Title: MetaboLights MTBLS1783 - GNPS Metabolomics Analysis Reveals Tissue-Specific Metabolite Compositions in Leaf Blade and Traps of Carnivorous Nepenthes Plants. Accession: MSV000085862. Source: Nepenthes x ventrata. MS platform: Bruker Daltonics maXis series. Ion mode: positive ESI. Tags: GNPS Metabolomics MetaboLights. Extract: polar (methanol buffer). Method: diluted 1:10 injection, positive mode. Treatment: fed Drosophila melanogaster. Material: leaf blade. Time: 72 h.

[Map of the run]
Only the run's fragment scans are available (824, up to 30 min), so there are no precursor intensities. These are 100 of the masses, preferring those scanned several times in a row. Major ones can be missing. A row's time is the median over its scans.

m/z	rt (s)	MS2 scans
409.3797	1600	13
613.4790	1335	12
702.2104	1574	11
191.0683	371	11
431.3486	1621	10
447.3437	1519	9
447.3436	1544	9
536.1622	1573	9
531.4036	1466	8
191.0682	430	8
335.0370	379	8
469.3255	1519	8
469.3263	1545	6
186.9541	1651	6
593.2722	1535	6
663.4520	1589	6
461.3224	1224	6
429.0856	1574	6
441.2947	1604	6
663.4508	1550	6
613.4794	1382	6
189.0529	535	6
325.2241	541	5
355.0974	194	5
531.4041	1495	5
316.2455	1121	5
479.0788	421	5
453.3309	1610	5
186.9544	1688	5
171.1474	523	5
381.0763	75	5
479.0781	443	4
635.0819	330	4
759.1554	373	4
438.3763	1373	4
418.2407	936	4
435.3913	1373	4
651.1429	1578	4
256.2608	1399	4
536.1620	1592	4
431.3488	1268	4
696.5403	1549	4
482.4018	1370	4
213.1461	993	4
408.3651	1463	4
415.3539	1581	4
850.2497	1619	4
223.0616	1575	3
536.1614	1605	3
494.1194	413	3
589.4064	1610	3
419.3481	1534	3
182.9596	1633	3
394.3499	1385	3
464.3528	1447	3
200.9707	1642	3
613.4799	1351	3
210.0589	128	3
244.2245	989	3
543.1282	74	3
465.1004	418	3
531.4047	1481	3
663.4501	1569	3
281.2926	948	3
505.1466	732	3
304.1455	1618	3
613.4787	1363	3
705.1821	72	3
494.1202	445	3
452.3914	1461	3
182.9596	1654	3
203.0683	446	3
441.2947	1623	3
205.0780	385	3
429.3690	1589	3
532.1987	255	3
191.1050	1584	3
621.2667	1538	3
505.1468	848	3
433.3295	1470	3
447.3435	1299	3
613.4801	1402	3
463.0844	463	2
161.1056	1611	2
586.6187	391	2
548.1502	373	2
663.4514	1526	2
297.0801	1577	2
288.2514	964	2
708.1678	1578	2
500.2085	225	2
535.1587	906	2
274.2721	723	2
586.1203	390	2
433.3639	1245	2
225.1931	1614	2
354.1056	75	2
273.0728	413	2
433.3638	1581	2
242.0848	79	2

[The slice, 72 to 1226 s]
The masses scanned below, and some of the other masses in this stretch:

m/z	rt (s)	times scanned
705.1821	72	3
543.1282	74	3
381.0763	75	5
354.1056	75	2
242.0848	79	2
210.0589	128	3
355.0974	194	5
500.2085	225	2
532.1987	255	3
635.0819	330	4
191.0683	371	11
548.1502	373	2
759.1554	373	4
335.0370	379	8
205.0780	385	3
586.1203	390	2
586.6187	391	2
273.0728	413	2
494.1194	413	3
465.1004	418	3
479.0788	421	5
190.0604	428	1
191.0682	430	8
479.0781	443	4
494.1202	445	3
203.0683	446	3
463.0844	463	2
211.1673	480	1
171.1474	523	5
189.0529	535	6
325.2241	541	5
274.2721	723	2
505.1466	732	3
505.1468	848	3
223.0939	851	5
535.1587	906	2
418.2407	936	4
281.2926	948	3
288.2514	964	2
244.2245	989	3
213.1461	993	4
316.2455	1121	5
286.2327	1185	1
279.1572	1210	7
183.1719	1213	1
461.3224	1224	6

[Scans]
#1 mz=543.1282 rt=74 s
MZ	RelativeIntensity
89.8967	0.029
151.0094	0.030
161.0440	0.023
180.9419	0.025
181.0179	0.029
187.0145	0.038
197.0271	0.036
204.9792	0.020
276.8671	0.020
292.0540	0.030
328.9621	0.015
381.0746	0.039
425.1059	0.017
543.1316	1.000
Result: Tentative composition C21H28NaO15+. This scan alone may not settle the call.

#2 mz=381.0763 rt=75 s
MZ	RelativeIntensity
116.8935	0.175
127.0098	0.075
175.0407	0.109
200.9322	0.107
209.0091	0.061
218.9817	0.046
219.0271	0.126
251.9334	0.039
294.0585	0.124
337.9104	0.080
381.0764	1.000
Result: Tentative composition C15H18NaO10+. This scan alone may not settle the call.

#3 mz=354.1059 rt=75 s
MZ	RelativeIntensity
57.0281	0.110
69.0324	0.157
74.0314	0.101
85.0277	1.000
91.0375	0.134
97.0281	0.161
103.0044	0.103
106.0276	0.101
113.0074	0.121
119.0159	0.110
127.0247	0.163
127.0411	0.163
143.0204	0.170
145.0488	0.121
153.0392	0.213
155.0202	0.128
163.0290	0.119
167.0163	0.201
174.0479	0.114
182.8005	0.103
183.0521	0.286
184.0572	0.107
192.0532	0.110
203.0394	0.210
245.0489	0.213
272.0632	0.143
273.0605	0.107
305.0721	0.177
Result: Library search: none. No confident formula. Precursor loses C6H10O5 to 192.0532. By mass alone: 91.0375 C3H7O3+.

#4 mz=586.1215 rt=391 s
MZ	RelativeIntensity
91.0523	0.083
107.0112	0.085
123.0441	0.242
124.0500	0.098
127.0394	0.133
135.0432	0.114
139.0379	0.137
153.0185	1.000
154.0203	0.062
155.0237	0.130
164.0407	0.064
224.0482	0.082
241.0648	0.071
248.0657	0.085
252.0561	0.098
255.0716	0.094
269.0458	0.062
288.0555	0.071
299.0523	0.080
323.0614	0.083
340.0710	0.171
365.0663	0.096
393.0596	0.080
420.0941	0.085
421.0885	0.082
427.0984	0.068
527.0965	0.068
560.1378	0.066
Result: Tentative composition C24H28NO14S+. This scan alone may not settle the call.
Peak assignments: 123.0441 C7H7O2+ | 127.0394 C6H7O3+ | 135.0432 C8H7O2+ | 139.0379 C7H7O3+ | 153.0185 C7H5O4+ | 255.0716 C8H15O9+ | 288.0555 C7H14NO11+ | 365.0663 C17H17O7S+ | 393.0596 C21H13O8+ | 421.0885 C23H17O8+

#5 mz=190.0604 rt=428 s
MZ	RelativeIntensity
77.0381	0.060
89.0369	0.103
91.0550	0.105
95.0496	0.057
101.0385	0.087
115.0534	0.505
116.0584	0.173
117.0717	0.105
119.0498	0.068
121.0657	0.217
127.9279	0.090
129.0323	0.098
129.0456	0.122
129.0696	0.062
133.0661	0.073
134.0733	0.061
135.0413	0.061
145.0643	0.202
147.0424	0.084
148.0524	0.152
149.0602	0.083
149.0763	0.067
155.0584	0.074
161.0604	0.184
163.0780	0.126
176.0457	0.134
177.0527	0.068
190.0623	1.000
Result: Tentative composition C9H8N3O2+. This scan alone may not settle the call.

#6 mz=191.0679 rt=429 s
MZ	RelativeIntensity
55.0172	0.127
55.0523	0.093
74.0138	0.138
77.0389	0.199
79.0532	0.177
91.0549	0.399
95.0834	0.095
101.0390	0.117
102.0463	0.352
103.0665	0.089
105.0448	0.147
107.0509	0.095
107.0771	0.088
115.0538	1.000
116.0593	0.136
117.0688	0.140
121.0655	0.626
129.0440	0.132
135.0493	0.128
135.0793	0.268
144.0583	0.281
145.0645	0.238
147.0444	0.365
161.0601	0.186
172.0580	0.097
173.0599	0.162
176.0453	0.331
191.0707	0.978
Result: Tentative composition C11H11O3+. This scan alone may not settle the call.
Peak assignments: 55.0172 C3H3O+ | 77.0389 C6H5+ | 79.0532 C6H7+ | 91.0549 C7H7+ | 101.0390 C8H5+ | 102.0463 C8H6+• | 115.0538 C9H7+ | 117.0688 C9H9+ | 121.0655 C8H9O+ | 135.0793 C9H11O+ | 145.0645 C10H9O+ | 147.0444 C9H7O2+ | 161.0601 C10H9O2+ | 173.0599 C11H9O2+ | 176.0453 C10H8O3+• | 191.0707 C11H11O3+ precursor

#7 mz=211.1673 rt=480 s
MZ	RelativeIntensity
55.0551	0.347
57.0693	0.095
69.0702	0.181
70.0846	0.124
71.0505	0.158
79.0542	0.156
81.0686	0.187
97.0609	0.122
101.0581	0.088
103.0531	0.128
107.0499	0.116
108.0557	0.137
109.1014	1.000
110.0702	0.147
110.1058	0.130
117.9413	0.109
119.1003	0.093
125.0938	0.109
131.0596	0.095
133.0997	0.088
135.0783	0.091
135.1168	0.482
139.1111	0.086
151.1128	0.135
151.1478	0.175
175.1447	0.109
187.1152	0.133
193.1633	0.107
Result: Tentative composition C13H23O2+.
Peak assignments: 55.0551 C4H7+ | 57.0693 C4H9+ | 69.0702 C5H9+ | 79.0542 C6H7+ | 81.0686 C6H9+ | 103.0531 C8H7+ | 107.0499 C7H7O+ | 108.0557 C7H8O+• | 109.1014 C8H13+ | 133.0997 C10H13+ | 135.1168 C10H15+ | 139.1111 C9H15O+ | 151.1478 C11H19+

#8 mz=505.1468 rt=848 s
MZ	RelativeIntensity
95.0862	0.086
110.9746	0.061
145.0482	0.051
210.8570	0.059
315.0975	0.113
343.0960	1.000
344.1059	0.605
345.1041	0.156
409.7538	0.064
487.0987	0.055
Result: Tentative composition C23H25N2O11+. This scan alone may not settle the call.
Candidates for C23H24N2O11 [M+H]+, with the chance of each: O=C(O)c1cc(C=CN2CCc3cc(OC4OC(CO)C(O)C(O)C4O)c(O)cc32)cc(C(=O)O)n1, p=0.08 | O=C(O)c1cc(C=CN2c3cc(O)c(OC4OC(CO)C(O)C(O)C4O)cc3CC2C(=O)O)ccn1, p=0.07 | not listed, p=0.85
Peak assignments: 95.0862 C7H11+ | 145.0482 C6H9O4+ | 315.0975 C16H15N2O5+ | 345.1041 C14H19NO9+•

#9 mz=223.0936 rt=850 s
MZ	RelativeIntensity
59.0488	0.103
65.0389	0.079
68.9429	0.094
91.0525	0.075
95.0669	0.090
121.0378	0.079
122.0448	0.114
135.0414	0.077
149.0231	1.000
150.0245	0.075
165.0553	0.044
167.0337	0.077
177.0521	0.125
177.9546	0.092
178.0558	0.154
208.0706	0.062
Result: [M+Na]+ of C11H12N4, probably N#Cc1cncc(N2CC3CNCC32)c1.
Candidates for C11H12N4 [M+Na]+, with the chance of each: N#Cc1cncc(N2CC3CNCC32)c1, p=0.71 | not listed, p=0.29
Peak assignments: 65.0389 C5H5+ | 167.0337 C7H4N4Na+

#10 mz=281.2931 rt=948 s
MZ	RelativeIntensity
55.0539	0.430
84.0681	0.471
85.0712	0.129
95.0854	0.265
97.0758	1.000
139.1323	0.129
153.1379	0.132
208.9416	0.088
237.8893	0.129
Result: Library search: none. Formula candidates: C18H37N2+ 0.64. If right, neutral C18H36N2, [M+H]+. If C18H37N2+: fragment formulas: 153.1379 C9H17N2+, 97.0758 C5H9N2+, 95.0854 C7H11+, 55.0539 C4H7+.

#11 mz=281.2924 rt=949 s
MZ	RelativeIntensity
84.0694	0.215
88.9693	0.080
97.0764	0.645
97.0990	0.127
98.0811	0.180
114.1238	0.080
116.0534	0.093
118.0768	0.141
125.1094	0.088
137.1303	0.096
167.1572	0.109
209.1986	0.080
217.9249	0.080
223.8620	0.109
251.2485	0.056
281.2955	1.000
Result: Tentative composition C18H37N2+. This scan alone may not settle the call.

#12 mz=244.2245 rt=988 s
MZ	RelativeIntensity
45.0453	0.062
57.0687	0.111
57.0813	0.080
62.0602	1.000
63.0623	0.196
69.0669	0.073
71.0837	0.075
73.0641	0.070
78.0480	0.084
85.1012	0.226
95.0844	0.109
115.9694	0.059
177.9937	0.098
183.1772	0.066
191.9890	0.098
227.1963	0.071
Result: [M+H]+ of C14H29NO2; probably N-lauroylethanolamine, CCCCCCCCCCCC(=O)NCCO or a near isomer. This scan alone may not settle the call.
Peak assignments: 57.0687 C4H9+ | 62.0602 C2H8NO+ | 73.0641 C4H9O+ | 85.1012 C6H13+ | 95.0844 C7H11+

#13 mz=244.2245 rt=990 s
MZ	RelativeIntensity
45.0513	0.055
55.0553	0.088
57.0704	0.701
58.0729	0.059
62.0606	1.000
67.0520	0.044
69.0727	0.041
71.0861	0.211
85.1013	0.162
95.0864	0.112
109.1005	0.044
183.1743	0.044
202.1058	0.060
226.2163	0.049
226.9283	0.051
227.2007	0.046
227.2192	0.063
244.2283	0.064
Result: [M+H]+ of C14H29NO2; probably N-lauroylethanolamine, CCCCCCCCCCCC(=O)NCCO or a near isomer.
Peak assignments: 55.0553 C4H7+ | 57.0704 C4H9+ | 62.0606 C2H8NO+ | 71.0861 C5H11+ | 85.1013 C6H13+ | 95.0864 C7H11+ | 109.1005 C8H13+ | 183.1743 C12H23O+ | 226.2163 C14H28NO+ | 227.2007 C14H27O2+ | 244.2283 C14H30NO2+ precursor

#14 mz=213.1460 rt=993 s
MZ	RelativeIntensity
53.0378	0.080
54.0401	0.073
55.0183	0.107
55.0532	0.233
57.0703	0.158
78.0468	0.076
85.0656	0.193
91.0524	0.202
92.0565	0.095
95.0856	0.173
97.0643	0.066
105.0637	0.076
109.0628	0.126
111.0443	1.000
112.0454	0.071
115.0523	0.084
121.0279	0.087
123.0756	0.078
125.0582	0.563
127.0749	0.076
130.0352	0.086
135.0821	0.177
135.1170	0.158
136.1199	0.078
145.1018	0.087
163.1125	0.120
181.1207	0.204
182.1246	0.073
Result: C12H21O3+; most likely C12H20O3 as [M+H]+. No structure assigned.
Peak assignments: 53.0378 C4H5+ | 55.0183 C3H3O+ | 55.0532 C4H7+ | 57.0703 C4H9+ | 85.0656 C5H9O+ | 95.0856 C7H11+ | 97.0643 C6H9O+ | 111.0443 C6H7O2+ | 127.0749 C7H11O2+ | 135.1170 C10H15+ | 145.1018 C11H13+ | 163.1125 C11H15O+ | 181.1207 C11H17O2+

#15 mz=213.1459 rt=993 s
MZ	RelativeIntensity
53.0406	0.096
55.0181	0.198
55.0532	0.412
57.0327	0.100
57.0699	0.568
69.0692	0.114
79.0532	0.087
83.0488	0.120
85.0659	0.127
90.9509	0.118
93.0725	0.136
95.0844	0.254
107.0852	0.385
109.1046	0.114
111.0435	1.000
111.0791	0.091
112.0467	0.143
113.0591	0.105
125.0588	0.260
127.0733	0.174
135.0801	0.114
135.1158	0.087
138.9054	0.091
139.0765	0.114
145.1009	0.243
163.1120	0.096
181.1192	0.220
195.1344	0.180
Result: C12H21O3+; most likely C12H20O3 as [M+H]+. No structure assigned. This scan alone may not settle the call.
Peak assignments: 55.0181 C3H3O+ | 55.0532 C4H7+ | 57.0327 C3H5O+ | 57.0699 C4H9+ | 69.0692 C5H9+ | 79.0532 C6H7+ | 83.0488 C5H7O+ | 95.0844 C7H11+ | 107.0852 C8H11+ | 111.0435 C6H7O2+ | 111.0791 C7H11O+ | 113.0591 C6H9O2+ | 125.0588 C7H9O2+ | 135.0801 C9H11O+ | 135.1158 C10H15+ | 145.1009 C11H13+ | 163.1120 C11H15O+

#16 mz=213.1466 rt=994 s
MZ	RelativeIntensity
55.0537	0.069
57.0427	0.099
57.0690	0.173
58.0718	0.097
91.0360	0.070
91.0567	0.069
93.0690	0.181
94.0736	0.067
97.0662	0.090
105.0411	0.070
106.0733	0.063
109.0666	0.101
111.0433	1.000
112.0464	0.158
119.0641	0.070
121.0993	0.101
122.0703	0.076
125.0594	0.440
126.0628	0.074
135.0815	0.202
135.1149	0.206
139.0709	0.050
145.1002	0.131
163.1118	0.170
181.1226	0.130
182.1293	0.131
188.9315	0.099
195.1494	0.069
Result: C12H21O3+; most likely C12H20O3 as [M+H]+. No structure assigned. This scan alone may not settle the call.
Peak assignments: 55.0537 C4H7+ | 57.0690 C4H9+ | 93.0690 C7H9+ | 111.0433 C6H7O2+ | 125.0594 C7H9O2+ | 145.1002 C11H13+ | 163.1118 C11H15O+ | 181.1226 C11H17O2+

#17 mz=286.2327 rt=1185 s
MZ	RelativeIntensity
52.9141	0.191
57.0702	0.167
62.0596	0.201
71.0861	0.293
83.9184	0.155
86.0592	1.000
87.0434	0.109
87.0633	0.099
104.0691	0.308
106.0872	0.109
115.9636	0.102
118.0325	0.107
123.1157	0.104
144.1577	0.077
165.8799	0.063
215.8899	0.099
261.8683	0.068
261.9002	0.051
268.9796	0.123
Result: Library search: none. No confident formula. By mass alone: 86.0592 C4H8NO+, 71.0861 C5H11+, 62.0596 C2H8NO+, 57.0702 C4H9+.

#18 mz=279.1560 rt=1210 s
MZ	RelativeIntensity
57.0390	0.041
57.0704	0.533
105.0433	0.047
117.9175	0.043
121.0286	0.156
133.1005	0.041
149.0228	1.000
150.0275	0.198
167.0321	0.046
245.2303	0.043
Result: Tentative composition C16H23O4+.
Candidates for C16H22O4 [M+H]+, with the chance of each: O=C1CCC2(CC1)OOC1(O2)C2CC3CC(C2)CC1C3, p=0.15 | Dibutyl phthalate, CCCCOC(=O)c1ccccc1C(=O)OCCCC, p=0.09 | Diisobutyl phthalate, CC(C)COC(=O)c1ccccc1C(=O)OCC(C)C, p=0.05 | not listed, p=0.71
Peak assignments: 57.0704 C4H9+ | 121.0286 C7H5O2+ | 133.1005 C10H13+ | 149.0228 C8H5O3+

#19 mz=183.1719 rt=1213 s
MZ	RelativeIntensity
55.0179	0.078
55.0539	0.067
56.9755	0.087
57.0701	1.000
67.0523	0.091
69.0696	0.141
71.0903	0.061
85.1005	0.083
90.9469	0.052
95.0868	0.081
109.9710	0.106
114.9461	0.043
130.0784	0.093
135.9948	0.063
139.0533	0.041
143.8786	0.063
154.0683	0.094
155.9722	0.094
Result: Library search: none. No confident formula. By mass alone: 85.1005 C6H13+.

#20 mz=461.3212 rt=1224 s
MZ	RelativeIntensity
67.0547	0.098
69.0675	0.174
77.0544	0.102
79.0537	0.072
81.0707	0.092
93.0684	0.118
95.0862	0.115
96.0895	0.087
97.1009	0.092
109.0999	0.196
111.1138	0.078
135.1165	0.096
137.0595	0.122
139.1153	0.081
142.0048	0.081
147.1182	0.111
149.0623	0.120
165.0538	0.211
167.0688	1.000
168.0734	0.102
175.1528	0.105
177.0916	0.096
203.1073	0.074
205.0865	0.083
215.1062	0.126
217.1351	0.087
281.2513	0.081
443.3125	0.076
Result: Tentative composition C28H45O5+. This scan alone may not settle the call.
Peak assignments: 67.0547 C5H7+ | 79.0537 C6H7+ | 81.0707 C6H9+ | 95.0862 C7H11+ | 97.1009 C7H13+ | 109.0999 C8H13+ | 135.1165 C10H15+ | 137.0595 C8H9O2+ | 165.0538 C9H9O3+ | 167.0688 C9H11O3+ | 177.0916 C11H13O2+ | 203.1073 C13H15O2+ | 205.0865 C12H13O3+ | 215.1062 C14H15O2+ | 443.3125 C28H43O4+

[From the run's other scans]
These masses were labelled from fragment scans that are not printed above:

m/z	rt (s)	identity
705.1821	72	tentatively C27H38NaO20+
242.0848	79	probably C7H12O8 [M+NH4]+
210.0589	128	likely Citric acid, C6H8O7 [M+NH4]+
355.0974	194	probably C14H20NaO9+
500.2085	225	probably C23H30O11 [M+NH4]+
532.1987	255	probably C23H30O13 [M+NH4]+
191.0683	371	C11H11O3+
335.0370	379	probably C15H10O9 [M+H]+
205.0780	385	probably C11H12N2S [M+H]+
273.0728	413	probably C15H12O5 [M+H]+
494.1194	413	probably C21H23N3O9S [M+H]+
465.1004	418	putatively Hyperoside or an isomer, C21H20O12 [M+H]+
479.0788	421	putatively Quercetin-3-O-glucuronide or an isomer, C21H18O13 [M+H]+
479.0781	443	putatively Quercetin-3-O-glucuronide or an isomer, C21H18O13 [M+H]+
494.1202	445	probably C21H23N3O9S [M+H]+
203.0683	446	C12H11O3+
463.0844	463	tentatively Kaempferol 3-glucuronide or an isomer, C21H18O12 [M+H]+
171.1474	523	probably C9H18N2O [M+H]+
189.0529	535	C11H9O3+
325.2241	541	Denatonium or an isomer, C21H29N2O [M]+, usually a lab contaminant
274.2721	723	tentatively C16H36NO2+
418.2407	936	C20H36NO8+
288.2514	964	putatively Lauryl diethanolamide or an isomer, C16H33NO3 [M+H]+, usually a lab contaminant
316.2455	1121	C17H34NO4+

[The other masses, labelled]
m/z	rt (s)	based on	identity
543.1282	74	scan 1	tentatively C21H28NaO15+
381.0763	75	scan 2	tentatively C15H18NaO10+
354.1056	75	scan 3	unlabelled
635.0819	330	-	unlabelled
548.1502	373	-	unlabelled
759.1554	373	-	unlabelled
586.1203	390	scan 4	tentatively C24H28NO14S+
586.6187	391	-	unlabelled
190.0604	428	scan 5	tentatively C9H8N3O2+
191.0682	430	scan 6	tentatively C11H11O3+
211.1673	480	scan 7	tentatively C13H23O2+
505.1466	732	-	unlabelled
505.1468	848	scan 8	tentatively C23H25N2O11+
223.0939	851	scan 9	likely N#Cc1cncc(N2CC3CNCC32)c1, C11H12N4 [M+Na]+
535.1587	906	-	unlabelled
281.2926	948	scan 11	tentatively C18H37N2+
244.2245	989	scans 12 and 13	likely N-lauroylethanolamine or an isomer, C14H29NO2 [M+H]+
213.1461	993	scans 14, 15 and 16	probably C12H20O3 [M+H]+
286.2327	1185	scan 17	unlabelled
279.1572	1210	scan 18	tentatively C16H23O4+
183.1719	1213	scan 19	unlabelled
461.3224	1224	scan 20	tentatively C28H45O5+